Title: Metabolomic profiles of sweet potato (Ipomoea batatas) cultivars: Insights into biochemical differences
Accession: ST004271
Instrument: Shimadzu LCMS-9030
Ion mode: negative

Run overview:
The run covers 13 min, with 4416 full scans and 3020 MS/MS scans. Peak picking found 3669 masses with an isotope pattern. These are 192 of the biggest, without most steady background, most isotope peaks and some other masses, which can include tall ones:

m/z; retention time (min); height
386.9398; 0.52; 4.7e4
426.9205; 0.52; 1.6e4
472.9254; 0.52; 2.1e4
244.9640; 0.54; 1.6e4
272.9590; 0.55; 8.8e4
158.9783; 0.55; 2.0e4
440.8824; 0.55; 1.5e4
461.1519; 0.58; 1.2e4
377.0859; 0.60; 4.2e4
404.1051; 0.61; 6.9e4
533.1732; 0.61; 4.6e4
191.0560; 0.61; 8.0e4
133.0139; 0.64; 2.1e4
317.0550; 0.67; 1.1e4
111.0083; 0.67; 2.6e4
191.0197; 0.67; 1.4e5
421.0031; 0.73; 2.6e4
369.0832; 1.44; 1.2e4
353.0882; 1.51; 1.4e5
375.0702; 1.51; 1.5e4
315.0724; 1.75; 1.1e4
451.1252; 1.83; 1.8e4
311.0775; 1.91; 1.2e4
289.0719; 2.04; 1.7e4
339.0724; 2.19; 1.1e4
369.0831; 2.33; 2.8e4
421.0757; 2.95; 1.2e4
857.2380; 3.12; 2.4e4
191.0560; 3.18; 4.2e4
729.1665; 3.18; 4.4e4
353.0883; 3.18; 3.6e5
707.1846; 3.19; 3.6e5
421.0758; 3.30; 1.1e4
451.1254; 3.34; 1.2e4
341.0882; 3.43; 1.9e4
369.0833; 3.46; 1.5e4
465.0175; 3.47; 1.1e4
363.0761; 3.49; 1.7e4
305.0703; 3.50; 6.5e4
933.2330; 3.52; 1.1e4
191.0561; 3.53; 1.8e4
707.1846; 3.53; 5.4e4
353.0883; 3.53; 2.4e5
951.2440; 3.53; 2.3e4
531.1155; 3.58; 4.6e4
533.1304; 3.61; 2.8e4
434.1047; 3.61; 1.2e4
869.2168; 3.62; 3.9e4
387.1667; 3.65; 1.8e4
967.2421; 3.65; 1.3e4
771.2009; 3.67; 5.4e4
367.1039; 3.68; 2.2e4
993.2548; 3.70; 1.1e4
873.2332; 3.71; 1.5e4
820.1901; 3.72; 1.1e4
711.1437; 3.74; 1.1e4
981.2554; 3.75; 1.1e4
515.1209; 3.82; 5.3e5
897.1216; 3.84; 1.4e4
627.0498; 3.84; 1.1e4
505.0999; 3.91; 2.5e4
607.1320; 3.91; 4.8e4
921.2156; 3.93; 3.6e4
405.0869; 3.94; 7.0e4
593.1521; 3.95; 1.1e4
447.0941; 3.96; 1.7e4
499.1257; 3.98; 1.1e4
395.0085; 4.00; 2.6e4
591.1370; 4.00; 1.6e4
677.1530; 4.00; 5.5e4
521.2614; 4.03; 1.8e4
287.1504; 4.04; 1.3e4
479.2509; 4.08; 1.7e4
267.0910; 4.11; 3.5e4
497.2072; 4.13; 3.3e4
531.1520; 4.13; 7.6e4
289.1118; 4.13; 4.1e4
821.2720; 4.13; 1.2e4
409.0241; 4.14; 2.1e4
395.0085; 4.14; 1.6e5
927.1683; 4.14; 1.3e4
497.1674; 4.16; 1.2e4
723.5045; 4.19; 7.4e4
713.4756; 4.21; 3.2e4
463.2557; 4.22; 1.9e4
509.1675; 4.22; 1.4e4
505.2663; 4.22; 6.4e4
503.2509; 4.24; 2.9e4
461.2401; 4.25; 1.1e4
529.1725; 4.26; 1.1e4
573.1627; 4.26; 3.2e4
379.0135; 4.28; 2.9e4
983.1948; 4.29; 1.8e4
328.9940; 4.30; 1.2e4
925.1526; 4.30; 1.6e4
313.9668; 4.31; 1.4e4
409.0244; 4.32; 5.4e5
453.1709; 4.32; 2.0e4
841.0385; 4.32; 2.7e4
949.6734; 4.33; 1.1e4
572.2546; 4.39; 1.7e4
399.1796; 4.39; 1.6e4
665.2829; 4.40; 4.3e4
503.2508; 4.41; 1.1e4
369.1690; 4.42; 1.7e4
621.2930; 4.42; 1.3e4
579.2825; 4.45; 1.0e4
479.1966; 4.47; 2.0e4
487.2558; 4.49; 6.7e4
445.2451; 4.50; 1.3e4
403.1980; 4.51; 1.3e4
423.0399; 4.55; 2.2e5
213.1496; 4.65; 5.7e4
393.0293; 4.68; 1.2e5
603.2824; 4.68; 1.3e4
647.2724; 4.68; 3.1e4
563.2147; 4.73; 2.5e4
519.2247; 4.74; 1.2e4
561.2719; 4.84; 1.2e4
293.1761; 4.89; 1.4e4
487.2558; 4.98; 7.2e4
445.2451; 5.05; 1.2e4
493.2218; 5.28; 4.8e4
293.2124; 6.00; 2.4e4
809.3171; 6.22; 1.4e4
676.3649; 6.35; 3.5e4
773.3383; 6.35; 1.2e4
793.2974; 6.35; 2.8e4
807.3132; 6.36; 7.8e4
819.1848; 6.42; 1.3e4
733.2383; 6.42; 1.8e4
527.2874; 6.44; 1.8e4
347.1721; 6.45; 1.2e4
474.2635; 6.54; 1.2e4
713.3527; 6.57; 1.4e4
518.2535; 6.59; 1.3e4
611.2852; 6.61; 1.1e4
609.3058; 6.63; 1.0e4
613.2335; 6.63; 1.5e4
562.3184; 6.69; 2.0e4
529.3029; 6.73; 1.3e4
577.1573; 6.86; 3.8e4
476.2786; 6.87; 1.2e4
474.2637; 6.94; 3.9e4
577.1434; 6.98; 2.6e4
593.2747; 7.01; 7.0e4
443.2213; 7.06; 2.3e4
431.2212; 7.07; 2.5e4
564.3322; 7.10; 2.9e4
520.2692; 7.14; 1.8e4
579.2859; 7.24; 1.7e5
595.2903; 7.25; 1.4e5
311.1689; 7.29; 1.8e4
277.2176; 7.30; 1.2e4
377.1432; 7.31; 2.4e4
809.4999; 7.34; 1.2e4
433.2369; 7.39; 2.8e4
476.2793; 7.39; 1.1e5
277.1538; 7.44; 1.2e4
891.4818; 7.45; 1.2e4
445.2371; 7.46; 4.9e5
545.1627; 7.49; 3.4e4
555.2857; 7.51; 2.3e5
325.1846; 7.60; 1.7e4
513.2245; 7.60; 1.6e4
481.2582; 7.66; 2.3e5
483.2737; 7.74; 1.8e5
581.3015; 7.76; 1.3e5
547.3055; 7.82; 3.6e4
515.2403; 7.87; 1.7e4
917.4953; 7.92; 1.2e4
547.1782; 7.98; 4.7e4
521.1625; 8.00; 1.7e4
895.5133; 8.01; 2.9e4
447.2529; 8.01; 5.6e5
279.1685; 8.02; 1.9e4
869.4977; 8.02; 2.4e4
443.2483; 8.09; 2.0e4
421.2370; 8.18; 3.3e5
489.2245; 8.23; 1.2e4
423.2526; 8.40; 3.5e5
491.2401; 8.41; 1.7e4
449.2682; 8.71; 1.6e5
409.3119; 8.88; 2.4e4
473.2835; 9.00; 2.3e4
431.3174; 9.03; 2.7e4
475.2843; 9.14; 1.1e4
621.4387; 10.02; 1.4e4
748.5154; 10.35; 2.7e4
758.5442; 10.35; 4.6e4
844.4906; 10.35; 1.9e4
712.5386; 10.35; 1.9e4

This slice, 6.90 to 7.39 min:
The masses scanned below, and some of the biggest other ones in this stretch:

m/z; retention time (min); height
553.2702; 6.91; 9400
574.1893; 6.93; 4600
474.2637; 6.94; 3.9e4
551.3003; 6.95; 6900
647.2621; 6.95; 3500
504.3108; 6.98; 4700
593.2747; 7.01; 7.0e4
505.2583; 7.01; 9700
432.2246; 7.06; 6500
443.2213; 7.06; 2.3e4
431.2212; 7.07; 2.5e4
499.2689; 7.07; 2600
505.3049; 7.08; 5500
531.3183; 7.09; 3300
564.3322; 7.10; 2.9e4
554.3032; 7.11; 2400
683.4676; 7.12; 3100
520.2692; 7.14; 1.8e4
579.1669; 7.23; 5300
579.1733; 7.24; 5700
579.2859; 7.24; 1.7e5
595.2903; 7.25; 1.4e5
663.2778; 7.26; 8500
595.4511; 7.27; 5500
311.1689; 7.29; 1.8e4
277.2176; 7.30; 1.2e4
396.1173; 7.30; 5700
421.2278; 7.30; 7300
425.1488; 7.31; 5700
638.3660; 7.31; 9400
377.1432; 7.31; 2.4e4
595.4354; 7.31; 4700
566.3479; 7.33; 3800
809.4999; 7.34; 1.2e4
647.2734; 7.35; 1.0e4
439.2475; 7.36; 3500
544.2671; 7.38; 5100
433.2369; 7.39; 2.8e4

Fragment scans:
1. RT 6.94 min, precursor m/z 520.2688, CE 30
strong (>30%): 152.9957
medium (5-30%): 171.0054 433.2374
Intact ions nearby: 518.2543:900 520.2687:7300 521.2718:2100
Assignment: The ion is C24H43NO9P-. Likely class: Glycerophospholipids.
Annotated peaks:
- 171.0054 = C3H8O6P-
- 152.9957 = C3H6O5P-

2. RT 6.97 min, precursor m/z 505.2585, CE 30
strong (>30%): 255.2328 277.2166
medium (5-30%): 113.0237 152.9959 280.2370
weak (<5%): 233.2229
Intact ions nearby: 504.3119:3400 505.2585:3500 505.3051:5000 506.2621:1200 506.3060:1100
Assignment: A weak lead: LPG 18:3, C24H43O9P, [M-H]-. The spectrum may be mixed.
Annotated peaks:
- 277.2166 = C18H29O2-
- 255.2328 = C16H31O2-
- 152.9959 = C3H6O5P-
- 113.0237 = C5H5O3-

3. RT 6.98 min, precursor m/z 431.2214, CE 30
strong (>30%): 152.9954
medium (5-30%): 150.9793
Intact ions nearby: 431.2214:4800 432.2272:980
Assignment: Likely formula C21H37O7P ([M-H]-, ion C21H36O7P-).
Annotated peaks:
- 152.9954 = C3H6O5P-
- 150.9793 = C3H4O5P-

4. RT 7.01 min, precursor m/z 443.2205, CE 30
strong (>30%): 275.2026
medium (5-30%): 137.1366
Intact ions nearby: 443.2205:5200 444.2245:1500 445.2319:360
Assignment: Best ion formula, uncertain: C20H37NaO7P-. Another ion of the same compound would help confirm this.

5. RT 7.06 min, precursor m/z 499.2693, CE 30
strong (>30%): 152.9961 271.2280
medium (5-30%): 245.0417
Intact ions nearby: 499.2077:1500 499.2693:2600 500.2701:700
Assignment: Tentatively CCCCCCCCCCCCCCCC(=O)OCC(COP(=O)(O)OCC(O)CO)OO or a related isomer (C22H45O10P, [M-H]-).
Annotated peaks:
- 271.2280 = C16H31O3-
- 245.0417 = C6H14O8P-
- 152.9961 = C3H6O5P-

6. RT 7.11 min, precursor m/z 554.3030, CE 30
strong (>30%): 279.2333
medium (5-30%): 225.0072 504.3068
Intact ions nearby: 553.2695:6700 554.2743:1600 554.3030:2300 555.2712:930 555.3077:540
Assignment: A weak lead: LPC 18:2, C26H50NO7P, [M+Cl]-. This scan alone may not settle the call.
Annotated peaks:
- 279.2333 = C18H31O2-

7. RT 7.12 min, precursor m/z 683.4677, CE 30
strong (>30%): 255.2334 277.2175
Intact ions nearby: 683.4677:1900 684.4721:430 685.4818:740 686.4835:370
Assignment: Likely formula C38H69O8P ([M-H]-, ion C38H68O8P-).
Annotated peaks:
- 277.2175 = C18H29O2-
- 255.2334 = C16H31O2-
Possible structures for C38H69O8P [M-H]- (probability):
- CCCCCC=CCC=CCC=CCCCCC(=O)OC(COC(=O)CCCCCCCCCCCCCCC)COP(=O)(O)OC (in silico), p=0.10
- CCC=CCC=CCC=CCCCCCCCC(=O)OCC(COP(=O)(O)OC)OC(=O)CCCCCCCCCCCCCCC (in silico), p=0.07
- none of these, p=0.83

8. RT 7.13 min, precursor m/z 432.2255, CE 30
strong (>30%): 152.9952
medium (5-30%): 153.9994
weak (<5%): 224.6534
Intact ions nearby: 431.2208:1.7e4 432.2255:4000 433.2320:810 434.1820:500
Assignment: Likely the lipid LPA 18:3 (C21H37O7P, [M-H]-). The selected precursor is its M+1 isotope peak.

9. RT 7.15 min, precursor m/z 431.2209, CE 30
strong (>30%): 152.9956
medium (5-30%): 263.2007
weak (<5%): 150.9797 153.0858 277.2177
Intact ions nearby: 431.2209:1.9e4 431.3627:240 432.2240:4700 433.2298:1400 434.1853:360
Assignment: Likely formula C21H37O7P ([M-H]-, ion C21H36O7P-).
Annotated peaks:
- 263.2007 = C17H27O2-
- 152.9956 = C3H6O5P-
- 150.9797 = C3H4O5P-

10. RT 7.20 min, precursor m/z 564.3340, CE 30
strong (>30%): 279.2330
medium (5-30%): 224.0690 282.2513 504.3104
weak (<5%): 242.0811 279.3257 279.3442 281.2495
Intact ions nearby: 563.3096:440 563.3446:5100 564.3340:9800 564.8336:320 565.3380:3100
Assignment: Appears at about the same time as scan 6, and together they fit one molecule, C26H50NO7P, as [M+Cl]- there and [M+HCOO]- here. Level 3: LPC 18:2 | C26H50NO7P | [M+HCOO]-.
Annotated peaks:
- 504.3104 = C25H47NO7P- (C2H4O2 lost)
- 281.2495 = C18H33O2-
- 279.2330 = C18H31O2-
- 242.0811 = C14H12NO3-
- 224.0690 = C7H15NO5P-

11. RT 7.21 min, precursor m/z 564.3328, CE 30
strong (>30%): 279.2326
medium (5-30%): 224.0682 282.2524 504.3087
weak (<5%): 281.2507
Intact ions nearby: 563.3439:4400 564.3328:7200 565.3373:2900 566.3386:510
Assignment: Appears at about the same time as scan 6, and the two masses fit one molecule, C26H50NO7P, as [M+Cl]- there and [M+HCOO]- here. Level 3: LPC 18:2 | C26H50NO7P | [M+HCOO]-. The chain is known only by its carbons and double bonds.
Annotated peaks:
- 504.3087 = C25H47NO7P- (C2H4O2 lost)
- 279.2326 = C18H31O2-
- 224.0682 = C7H15NO5P-

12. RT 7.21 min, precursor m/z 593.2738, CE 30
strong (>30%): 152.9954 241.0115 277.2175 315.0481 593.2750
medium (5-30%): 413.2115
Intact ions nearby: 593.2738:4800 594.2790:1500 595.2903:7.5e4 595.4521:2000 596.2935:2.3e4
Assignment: LPI 18:3, C27H47O12P, [M-H]-; lysophosphatidylinositol by its class-specific fragments.
Annotated peaks:
- 593.2750 = C27H46O12P- (precursor)
- 315.0481 = C9H16O10P-
- 277.2175 = C18H29O2-
- 241.0115 = C6H10O8P-
- 152.9954 = C3H6O5P-

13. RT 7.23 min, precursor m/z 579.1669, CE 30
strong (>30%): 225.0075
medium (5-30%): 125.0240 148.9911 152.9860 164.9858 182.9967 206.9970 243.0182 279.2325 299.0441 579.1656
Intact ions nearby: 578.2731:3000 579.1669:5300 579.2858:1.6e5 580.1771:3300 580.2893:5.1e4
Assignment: By mass alone: 125.0240 C6H5O3-. Tentative formulas, best first: C26H31N2O11S- 0.48. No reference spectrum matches. The spectrum may be mixed.

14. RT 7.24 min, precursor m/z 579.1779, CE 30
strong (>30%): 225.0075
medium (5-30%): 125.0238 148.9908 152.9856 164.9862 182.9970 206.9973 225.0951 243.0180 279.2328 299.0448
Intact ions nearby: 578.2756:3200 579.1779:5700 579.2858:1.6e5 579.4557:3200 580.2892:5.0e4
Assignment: Tentative formulas, best first: C25H31N4O10S- 0.25. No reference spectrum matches. The spectrum may be mixed.

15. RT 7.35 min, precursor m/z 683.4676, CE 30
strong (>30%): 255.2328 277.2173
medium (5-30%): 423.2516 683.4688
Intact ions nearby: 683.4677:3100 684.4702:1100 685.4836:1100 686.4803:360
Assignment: Likely formula C38H69O8P ([M-H]-, ion C38H68O8P-).
Annotated peaks:
- 683.4688 = C38H68O8P- (precursor)
- 423.2516 = C20H40O7P-
- 277.2173 = C18H29O2-
- 255.2328 = C16H31O2-
Possible structures for C38H69O8P [M-H]- (probability):
- CCCCCC=CCC=CCC=CCCCCC(=O)OC(COC(=O)CCCCCCCCCCCCCCC)COP(=O)(O)OC (in silico), p=0.10
- CCC=CCC=CCC=CCCCCCCCC(=O)OCC(COP(=O)(O)OC)OC(=O)CCCCCCCCCCCCCCC (in silico), p=0.07
- none of these, p=0.83

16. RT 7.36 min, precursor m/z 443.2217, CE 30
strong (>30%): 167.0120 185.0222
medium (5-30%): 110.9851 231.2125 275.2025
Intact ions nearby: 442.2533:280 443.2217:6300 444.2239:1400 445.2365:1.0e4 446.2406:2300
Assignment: The ion is C22H36O7P-.
Annotated peaks:
- 275.2025 = C18H27O2-
- 231.2125 = C17H27-
- 185.0222 = C4H10O6P-
- 167.0120 = C4H8O5P-
- 110.9851 = CH4O4P-

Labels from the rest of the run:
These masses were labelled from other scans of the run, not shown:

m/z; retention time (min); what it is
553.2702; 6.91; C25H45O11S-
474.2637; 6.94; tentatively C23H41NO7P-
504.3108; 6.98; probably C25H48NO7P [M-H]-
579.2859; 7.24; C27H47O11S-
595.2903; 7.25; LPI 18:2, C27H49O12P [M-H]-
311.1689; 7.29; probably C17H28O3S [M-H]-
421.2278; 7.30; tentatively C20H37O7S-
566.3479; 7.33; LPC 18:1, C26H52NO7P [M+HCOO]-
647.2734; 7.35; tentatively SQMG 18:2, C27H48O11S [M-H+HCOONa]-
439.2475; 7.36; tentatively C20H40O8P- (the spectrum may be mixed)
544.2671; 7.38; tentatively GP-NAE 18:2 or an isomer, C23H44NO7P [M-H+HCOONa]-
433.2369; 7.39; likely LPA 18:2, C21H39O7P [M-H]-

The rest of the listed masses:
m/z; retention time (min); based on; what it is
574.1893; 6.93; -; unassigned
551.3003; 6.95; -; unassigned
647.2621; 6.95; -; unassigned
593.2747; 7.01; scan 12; LPI 18:3, C27H47O12P [M-H]-
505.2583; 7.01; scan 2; tentatively LPG 18:3, C24H43O9P [M-H]- (the spectrum may be mixed)
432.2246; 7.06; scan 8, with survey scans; probably an isotope peak of 431.2212
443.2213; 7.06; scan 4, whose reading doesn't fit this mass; unassigned
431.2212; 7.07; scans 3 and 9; probably C21H37O7P [M-H]-
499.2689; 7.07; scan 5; tentatively CCCCCCCCCCCCCCCC(=O)OCC(COP(=O)(O)OCC(O)CO)OO or an isomer, C22H45O10P [M-H]-
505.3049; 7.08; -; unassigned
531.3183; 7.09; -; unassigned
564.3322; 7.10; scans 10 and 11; LPC 18:2, C26H50NO7P [M+HCOO]-
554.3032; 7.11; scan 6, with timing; probably [M+Cl]- of the molecule that gives 564.3322 (LPC 18:2)
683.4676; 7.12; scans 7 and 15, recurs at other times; probably C38H69O8P [M-H]- (perhaps background, or a peak's tail)
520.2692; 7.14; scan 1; C24H43NO9P-
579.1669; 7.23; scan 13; unassigned
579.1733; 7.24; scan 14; unassigned
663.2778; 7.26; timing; probably [M-H+HCOONa]- of the molecule that gives 595.2903 (LPI 18:2)
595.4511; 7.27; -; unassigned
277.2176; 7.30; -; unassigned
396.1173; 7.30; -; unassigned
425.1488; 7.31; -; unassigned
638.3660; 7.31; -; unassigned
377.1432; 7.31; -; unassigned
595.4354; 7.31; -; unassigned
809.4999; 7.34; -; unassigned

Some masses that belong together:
- At 7.10 min, 2 masses probably come from one molecule, LPC 18:2 (C26H50NO7P): 564.3322 [M+HCOO]- and 554.3032 [M+Cl]-.
- At 7.25 min, 2 masses probably come from one molecule, LPI 18:2 (C27H49O12P): 595.2903 [M-H]- and 663.2778 [M-H+HCOONa]-.